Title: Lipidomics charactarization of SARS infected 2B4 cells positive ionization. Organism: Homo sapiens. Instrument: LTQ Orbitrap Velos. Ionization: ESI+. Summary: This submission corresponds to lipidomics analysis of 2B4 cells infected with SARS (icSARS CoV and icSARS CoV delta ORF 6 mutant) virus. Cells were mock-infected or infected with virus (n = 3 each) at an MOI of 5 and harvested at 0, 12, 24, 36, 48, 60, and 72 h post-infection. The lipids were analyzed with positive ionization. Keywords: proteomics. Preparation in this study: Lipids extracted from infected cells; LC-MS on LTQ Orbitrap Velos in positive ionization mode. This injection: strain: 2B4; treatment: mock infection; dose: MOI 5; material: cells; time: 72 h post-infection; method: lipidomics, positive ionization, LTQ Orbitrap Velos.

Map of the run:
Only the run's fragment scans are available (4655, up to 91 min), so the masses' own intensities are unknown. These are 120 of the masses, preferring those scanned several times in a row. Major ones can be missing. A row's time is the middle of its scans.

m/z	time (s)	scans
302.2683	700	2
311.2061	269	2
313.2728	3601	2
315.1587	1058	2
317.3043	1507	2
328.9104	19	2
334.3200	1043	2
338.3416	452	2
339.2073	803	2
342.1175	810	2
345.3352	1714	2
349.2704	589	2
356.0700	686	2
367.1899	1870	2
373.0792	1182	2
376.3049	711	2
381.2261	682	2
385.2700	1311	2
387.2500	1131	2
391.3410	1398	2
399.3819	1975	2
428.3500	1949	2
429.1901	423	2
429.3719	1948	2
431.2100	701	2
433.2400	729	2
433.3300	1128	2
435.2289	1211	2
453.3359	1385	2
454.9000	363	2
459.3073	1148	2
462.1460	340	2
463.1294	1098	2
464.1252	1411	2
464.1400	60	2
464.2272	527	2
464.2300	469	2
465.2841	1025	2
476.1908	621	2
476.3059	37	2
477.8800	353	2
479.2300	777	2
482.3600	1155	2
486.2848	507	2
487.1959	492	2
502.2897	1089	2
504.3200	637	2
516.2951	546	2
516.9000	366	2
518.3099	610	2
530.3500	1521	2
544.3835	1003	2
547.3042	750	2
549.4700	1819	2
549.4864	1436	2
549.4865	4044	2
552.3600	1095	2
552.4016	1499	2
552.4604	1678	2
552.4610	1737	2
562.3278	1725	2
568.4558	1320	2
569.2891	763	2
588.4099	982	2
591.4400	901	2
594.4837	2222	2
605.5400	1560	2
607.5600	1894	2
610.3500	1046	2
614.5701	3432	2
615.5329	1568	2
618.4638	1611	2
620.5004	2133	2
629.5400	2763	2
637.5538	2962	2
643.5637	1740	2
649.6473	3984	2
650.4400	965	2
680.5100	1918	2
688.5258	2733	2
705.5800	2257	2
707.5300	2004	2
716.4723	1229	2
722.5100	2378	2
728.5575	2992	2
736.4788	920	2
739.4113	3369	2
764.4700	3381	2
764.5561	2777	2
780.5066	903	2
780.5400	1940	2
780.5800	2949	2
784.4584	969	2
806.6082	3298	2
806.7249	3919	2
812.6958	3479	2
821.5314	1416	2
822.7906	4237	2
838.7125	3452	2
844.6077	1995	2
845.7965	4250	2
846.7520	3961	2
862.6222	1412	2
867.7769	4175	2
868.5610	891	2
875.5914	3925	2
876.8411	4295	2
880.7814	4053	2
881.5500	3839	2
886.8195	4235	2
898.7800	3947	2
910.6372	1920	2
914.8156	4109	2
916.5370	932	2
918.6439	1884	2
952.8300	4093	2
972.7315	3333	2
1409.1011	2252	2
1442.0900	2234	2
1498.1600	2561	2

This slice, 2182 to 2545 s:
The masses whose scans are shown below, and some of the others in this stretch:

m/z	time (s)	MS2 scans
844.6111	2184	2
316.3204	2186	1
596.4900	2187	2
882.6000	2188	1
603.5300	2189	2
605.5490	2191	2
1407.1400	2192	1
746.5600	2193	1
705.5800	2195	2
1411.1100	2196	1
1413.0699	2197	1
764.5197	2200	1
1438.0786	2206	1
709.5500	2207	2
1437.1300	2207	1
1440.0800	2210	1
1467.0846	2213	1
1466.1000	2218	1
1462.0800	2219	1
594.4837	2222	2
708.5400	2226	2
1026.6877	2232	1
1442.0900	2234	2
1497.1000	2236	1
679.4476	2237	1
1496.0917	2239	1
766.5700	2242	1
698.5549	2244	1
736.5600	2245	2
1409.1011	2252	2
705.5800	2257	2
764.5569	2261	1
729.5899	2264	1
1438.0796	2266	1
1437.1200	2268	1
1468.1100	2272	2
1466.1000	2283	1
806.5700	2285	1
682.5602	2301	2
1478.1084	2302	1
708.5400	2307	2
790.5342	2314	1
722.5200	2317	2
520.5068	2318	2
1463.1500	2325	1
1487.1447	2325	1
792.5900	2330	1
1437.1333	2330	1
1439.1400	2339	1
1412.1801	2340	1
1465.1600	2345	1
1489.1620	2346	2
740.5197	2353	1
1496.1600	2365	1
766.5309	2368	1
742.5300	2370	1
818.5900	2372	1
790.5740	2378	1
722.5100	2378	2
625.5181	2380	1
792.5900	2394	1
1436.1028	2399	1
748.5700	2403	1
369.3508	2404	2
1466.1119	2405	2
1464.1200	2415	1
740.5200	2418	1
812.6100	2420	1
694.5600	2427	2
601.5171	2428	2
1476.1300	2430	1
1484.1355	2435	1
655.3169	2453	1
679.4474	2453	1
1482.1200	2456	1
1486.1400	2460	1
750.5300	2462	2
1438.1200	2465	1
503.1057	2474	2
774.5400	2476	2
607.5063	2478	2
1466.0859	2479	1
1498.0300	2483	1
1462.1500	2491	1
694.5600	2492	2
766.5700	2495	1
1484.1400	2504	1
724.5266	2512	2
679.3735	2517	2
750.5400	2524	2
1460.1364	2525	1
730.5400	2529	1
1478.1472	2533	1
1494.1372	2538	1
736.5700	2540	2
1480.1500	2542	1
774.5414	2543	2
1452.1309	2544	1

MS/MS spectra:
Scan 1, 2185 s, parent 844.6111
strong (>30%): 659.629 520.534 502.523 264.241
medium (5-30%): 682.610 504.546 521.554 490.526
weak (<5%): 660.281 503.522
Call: Composition C46H86NO12+; not identified further. This scan alone may not settle the call.

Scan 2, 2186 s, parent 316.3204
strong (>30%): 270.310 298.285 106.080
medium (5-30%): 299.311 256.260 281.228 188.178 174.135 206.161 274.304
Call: Tentative composition C19H42NO2+.

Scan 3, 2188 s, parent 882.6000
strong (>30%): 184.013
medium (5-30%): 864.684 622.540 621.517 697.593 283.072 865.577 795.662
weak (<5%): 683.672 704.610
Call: Tentative composition C52H85NO8P+. Confidence 0.53.
Annotated peaks: 865.577 = C52H82O8P+ loss of NH3; 622.540 = C38H72NO5+; 283.072 = C13H16O5P+

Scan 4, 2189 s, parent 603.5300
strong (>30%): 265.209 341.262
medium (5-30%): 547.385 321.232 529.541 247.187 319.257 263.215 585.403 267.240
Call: Composition C39H71O4+; not identified further. This scan alone may not settle the call. Some main peaks are unassigned, so the spectrum may be mixed.

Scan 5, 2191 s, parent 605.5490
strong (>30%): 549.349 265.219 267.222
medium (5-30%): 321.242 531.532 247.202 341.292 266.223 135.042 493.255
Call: Composition C39H73O4+; not identified further. This scan alone may not settle the call. Some main peaks are unassigned, so the spectrum may be mixed.

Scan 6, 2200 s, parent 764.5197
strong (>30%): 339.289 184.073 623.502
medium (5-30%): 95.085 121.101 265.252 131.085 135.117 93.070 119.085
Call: Composition C43H75NO8P+; not identified further. Confidence 1.00. Class: Glycerophospholipids.
Annotated peaks: 623.502 = C41H67O4+; 339.289 = C21H39O3+; 265.252 = C18H33O+; 184.073 = C5H15NO4P+; 135.117 = C10H15+; 131.085 = C10H11+; 121.101 = C9H13+; 119.085 = C9H11+; 95.085 = C7H11+; 93.070 = C7H9+

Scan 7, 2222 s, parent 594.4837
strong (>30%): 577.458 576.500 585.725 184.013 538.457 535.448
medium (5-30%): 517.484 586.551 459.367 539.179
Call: Likely formula C32H68NO6P ([M+H]+, ion C32H69NO6P+). Confidence 0.91. Class: Glycerophospholipids. This scan alone may not settle the call.
Annotated peaks: 577.458 = C32H66O6P+ loss of NH3; 538.457 = C29H65NO5P+ loss of C3H4O; 535.448 = C30H64O5P+ loss of C2H5NO

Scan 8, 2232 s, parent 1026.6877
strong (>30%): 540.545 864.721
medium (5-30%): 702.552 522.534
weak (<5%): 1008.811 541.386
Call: Tentative composition C52H100NO18+. This scan alone may not settle the call. Some main peaks are unassigned, so the spectrum may be mixed.

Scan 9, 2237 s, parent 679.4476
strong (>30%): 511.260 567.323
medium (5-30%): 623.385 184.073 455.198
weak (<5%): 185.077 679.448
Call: Likely formula C42H63O5P ([M+H]+, ion C42H64O5P+). Confidence 0.81. Class: Organic phosphoric acids and derivatives.
Annotated peaks: 679.448 = C42H64O5P+ precursor; 623.385 = C38H56O5P+ loss of C4H8; 567.323 = C34H48O5P+; 511.260 = C30H40O5P+; 455.198 = C26H32O5P+

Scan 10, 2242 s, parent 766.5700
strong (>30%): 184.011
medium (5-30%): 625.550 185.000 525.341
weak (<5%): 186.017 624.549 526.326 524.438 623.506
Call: Tentative composition C44H81NO7P+. This scan alone may not settle the call. Some main peaks are unassigned, so the spectrum may be mixed.

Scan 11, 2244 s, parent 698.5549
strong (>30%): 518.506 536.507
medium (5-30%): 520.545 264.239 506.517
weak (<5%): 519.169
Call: Tentative composition C40H76NO8+. This scan alone may not settle the call. Confidence 0.71.
Annotated peaks: 520.545 = C35H70NO+

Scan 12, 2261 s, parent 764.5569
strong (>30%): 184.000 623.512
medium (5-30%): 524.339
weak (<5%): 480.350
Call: Tentatively the lipid PC 36:4 (C44H80NO8P, [M+H-H2O]+). This scan alone may not settle the call. Confidence 0.65.
Annotated peaks: 184.000 = C3H7NO6P+

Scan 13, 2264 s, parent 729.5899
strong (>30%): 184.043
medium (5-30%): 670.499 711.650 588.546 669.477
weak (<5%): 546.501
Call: Likely formula C41H81N2O6P ([M+H]+, ion C41H82N2O6P+). This scan alone may not settle the call. Confidence 0.80.
Annotated peaks: 588.546 = C35H75NO3P+

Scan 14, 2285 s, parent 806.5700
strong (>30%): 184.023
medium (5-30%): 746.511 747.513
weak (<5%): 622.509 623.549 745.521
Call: Likely formula C46H80NO8P ([M+H]+, ion C46H81NO8P+). Confidence 0.70.
Annotated peaks: 746.511 = C43H73NO7P+ loss of C3H8O; 184.023 = C7H6NO5+

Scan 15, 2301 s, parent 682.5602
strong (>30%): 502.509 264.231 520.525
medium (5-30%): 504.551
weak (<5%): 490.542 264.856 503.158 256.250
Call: Likely inorganic or metal-containing ion. Confidence 0.80.

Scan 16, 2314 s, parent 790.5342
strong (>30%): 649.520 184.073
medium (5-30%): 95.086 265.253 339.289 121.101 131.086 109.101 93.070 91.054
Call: Composition C45H77NO8P+; not identified further. Confidence 1.00. Class: Glycerophospholipids.
Annotated peaks: 649.520 = C43H69O4+; 339.289 = C21H39O3+; 265.253 = C18H33O+; 184.073 = C5H15NO4P+; 131.086 = C10H11+; 121.101 = C9H13+; 109.101 = C8H13+; 95.086 = C7H11+; 93.070 = C7H9+; 91.054 = C7H7+

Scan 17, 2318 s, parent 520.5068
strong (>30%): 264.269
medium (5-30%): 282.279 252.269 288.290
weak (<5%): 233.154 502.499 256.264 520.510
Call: [M+H-H2O]+ of Cer 18:1;O2/16:0, C34H67NO3 (rule-based lipid annotation).
Annotated peaks: 520.510 = C34H66NO2+ precursor; 288.290 = C17H38NO2+; 282.279 = C18H36NO+; 264.269 = C18H34N+; 252.269 = C17H34N+

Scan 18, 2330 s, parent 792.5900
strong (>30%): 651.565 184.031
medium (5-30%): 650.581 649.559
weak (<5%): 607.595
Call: Tentative composition C46H83NO7P+. This scan alone may not settle the call. Confidence 0.71.

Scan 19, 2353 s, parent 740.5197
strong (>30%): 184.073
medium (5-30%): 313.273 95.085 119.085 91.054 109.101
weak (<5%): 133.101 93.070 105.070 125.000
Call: Composition C41H75NO8P+; not identified further. Confidence 1.00. Class: Glycerophospholipids.
Annotated peaks: 313.273 = C19H37O3+; 184.073 = C5H15NO4P+; 133.101 = C10H13+; 125.000 = C2H6O4P+; 119.085 = C9H11+; 109.101 = C8H13+; 105.070 = C8H9+; 95.085 = C7H11+; 93.070 = C7H9+; 91.054 = C7H7+

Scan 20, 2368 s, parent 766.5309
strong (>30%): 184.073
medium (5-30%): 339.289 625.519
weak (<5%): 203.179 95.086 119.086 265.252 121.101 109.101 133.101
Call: Composition C43H77NO8P+; not identified further. Confidence 0.99. Class: Glycerophospholipids.
Annotated peaks: 625.519 = C41H69O4+; 339.289 = C21H39O3+; 184.073 = C5H15NO4P+

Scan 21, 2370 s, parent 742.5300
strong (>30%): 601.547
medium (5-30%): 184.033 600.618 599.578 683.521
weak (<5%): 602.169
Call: Tentative composition C39H78NNaO8P+. This scan alone may not settle the call. Confidence 0.59.

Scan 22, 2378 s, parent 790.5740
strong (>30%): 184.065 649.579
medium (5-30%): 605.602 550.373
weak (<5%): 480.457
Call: Likely the lipid PC O-38:7 (C46H80NO7P, [M+H]+). Confidence 0.74.
Annotated peaks: 605.602 = C44H77+

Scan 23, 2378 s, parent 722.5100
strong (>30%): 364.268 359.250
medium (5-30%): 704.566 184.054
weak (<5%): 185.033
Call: Tentative composition C41H73NO7P+.

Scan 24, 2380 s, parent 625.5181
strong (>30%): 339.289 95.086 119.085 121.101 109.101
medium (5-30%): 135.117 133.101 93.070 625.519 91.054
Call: Likely formula C41H70O5 ([M+H-H2O]+, ion C41H69O4+). Confidence 0.98. Class: Glycerolipids.
Annotated peaks: 625.519 = C41H69O4+ precursor; 339.289 = C21H39O3+; 135.117 = C10H15+; 133.101 = C10H13+; 121.101 = C9H13+; 119.085 = C9H11+; 109.101 = C8H13+; 95.086 = C7H11+; 93.070 = C7H9+; 91.054 = C7H7+

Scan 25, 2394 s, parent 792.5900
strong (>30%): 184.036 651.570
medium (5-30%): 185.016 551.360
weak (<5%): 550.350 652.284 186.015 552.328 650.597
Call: Tentative composition C46H83NO7P+.

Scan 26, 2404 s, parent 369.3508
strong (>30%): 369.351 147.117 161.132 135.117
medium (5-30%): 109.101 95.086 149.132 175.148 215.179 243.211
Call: Composition C27H45+; not identified further. Confidence 1.00. Class: Steroids and steroid derivatives.
Annotated peaks: 369.351 = C27H45+ precursor; 243.211 = C18H27+; 215.179 = C16H23+; 175.148 = C13H19+; 161.132 = C12H17+; 149.132 = C11H17+; 147.117 = C11H15+; 135.117 = C10H15+; 109.101 = C8H13+; 95.086 = C7H11+

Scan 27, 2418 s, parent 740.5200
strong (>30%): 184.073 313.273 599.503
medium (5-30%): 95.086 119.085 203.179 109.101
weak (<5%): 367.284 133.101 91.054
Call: Composition C41H75NO8P+; not identified further. Confidence 1.00. Class: Glycerophospholipids.
Annotated peaks: 599.503 = C39H67O4+; 367.284 = C22H39O4+; 313.273 = C19H37O3+; 203.179 = C15H23+; 184.073 = C5H15NO4P+; 133.101 = C10H13+; 119.085 = C9H11+; 109.101 = C8H13+; 95.086 = C7H11+; 91.054 = C7H7+

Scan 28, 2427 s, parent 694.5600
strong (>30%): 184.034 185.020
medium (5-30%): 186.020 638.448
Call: Tentative composition C38H79NO7P+. What was isolated is the M+2 isotope of that ion.

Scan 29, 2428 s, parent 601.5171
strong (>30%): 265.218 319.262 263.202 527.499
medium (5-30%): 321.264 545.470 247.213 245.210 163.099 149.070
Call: Tentative composition C39H69O4+.

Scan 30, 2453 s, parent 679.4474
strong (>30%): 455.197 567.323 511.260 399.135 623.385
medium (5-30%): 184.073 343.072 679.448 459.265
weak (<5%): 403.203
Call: Likely formula C42H63O5P ([M+H]+, ion C42H64O5P+). Confidence 0.81. Class: Organic phosphoric acids and derivatives.
Annotated peaks: 679.448 = C42H64O5P+ precursor; 623.385 = C38H56O5P+ loss of C4H8; 567.323 = C34H48O5P+; 511.260 = C30H40O5P+; 459.265 = C27H40O4P+; 455.197 = C26H32O5P+; 399.135 = C22H24O5P+; 343.072 = C18H16O5P+

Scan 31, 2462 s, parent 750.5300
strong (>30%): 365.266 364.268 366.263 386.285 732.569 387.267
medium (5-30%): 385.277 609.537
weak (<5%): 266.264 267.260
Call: Ranked ion formulas (unconfirmed): C46H72NO7+ 0.37; C39H77NO10P+ 0.11. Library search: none.

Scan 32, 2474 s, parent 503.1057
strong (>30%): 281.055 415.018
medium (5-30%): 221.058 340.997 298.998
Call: Likely siloxane background ion. This scan alone may not settle the call. Confidence 0.93.

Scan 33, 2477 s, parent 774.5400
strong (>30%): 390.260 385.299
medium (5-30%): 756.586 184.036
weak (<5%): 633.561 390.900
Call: Composition C45H77NO7P+; not identified further. This scan alone may not settle the call.

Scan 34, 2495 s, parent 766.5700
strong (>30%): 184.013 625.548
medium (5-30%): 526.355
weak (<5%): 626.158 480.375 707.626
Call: Tentative composition C44H81NO7P+. This scan alone may not settle the call. Confidence 0.59.

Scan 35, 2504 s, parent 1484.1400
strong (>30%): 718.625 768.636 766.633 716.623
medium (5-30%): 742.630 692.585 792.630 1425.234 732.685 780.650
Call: Tentative composition C84H161N2O14P2+. Another ion of the same compound would help confirm this. Some main peaks are unassigned, so the spectrum may be mixed.

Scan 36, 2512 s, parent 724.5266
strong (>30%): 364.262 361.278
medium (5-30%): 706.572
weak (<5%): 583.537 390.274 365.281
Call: Composition C41H75NO7P+; not identified further. Confidence 0.97. Class: Glycerophospholipids.

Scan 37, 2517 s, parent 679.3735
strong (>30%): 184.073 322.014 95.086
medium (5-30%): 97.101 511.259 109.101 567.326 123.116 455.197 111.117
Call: Fragments with one fitting formula: 123.116 C9H15+, 111.117 C8H15+, 109.101 C8H13+, 97.101 C7H13+, 95.086 C7H11+. Formula: undetermined. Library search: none.

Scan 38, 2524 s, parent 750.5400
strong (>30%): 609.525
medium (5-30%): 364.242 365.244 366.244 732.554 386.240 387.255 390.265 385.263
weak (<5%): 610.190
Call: Likely formula C43H76NO7P ([M+H]+, ion C43H77NO7P+). Confidence 0.75. Class: Glycerophospholipids.
Annotated peaks: 609.525 = C41H69O3+; 390.265 = C23H36NO4+; 387.255 = C27H33NO+•; 366.244 = C24H32NO2+; 365.244 = C18H38O5P+

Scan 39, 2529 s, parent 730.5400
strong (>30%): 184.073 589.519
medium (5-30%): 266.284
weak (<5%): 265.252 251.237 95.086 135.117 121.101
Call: Composition C40H77NO8P+; not identified further. Confidence 0.99. Class: Glycerophospholipids.
Annotated peaks: 589.519 = C38H69O4+; 266.284 = C18H36N+; 184.073 = C5H15NO4P+

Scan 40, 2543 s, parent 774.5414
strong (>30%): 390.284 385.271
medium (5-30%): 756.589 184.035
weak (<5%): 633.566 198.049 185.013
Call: Tentative composition C45H77NO7P+. This scan alone may not settle the call.

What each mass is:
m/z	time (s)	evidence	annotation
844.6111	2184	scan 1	probably C46H86NO12+
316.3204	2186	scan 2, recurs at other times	tentatively C19H42NO2+ (perhaps background, or a peak's tail)
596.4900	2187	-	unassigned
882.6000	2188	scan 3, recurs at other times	tentatively C52H85NO8P+ (perhaps background, or a peak's tail)
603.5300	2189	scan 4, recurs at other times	probably C39H71O4+ (the spectrum may be mixed) (perhaps background, or a peak's tail)
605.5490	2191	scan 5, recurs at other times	probably C39H73O4+ (the spectrum may be mixed) (perhaps background, or a peak's tail)
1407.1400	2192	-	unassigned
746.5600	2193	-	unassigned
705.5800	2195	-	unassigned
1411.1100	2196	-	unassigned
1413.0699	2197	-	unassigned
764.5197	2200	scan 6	C43H75NO8P+
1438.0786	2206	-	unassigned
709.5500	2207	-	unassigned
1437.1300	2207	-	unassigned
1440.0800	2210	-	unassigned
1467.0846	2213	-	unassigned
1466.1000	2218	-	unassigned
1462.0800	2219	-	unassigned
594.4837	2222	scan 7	probably C32H68NO6P [M+H]+
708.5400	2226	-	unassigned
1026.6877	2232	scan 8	tentatively C52H100NO18+ (the spectrum may be mixed)
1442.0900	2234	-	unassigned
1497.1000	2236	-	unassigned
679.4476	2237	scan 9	probably C42H63O5P [M+H]+
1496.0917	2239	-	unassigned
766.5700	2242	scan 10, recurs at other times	tentatively C44H81NO7P+ (the spectrum may be mixed) (perhaps background, or a peak's tail)
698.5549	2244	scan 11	tentatively C40H76NO8+
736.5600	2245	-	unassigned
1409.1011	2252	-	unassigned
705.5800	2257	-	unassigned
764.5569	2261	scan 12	tentatively PC 36:4, C44H80NO8P [M+H-H2O]+
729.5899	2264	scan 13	probably C41H81N2O6P [M+H]+
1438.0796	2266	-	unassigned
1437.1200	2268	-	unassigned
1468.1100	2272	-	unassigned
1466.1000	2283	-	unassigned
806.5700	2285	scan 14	probably C46H80NO8P [M+H]+
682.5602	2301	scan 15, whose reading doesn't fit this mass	unassigned
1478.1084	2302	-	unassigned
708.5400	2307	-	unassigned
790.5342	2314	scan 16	C45H77NO8P+
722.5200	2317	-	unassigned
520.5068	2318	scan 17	Cer 18:1;O2/16:0, C34H67NO3 [M+H-H2O]+
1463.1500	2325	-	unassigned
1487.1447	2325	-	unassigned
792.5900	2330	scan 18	tentatively C46H83NO7P+
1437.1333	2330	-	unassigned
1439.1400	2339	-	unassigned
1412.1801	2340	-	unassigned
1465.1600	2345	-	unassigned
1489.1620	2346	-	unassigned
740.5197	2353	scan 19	C41H75NO8P+
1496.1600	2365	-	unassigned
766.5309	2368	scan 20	C43H77NO8P+
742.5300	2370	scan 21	tentatively C39H78NNaO8P+
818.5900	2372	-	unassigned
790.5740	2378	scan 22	likely PC O-38:7, C46H80NO7P [M+H]+
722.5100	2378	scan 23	tentatively C41H73NO7P+
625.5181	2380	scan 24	probably C41H70O5 [M+H-H2O]+
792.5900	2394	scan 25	tentatively C46H83NO7P+
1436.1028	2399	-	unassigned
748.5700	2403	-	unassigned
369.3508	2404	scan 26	C27H45+
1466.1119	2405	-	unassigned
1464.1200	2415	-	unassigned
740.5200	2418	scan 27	C41H75NO8P+
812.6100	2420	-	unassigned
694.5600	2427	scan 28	perhaps an isotope peak of C38H79NO7P+
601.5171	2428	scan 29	tentatively C39H69O4+
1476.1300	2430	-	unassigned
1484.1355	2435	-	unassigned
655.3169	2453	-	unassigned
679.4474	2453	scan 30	probably C42H63O5P [M+H]+
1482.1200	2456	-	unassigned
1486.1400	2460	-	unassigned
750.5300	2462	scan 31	unassigned
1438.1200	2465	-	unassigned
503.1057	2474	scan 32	probably a siloxane background ion
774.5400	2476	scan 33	probably C45H77NO7P+
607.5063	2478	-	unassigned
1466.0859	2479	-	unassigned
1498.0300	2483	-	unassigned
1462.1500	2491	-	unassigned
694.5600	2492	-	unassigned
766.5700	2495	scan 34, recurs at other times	tentatively C44H81NO7P+ (perhaps background, or a peak's tail)
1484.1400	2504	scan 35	tentatively C84H161N2O14P2+ (the spectrum may be mixed)
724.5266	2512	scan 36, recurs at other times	C41H75NO7P+ (perhaps background, or a peak's tail)
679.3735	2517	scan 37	unassigned
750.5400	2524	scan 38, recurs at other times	probably C43H76NO7P [M+H]+ (perhaps background, or a peak's tail)
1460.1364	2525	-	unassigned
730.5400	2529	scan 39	C40H77NO8P+
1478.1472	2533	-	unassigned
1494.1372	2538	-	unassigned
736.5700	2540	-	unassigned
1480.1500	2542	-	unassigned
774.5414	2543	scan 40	tentatively C45H77NO7P+
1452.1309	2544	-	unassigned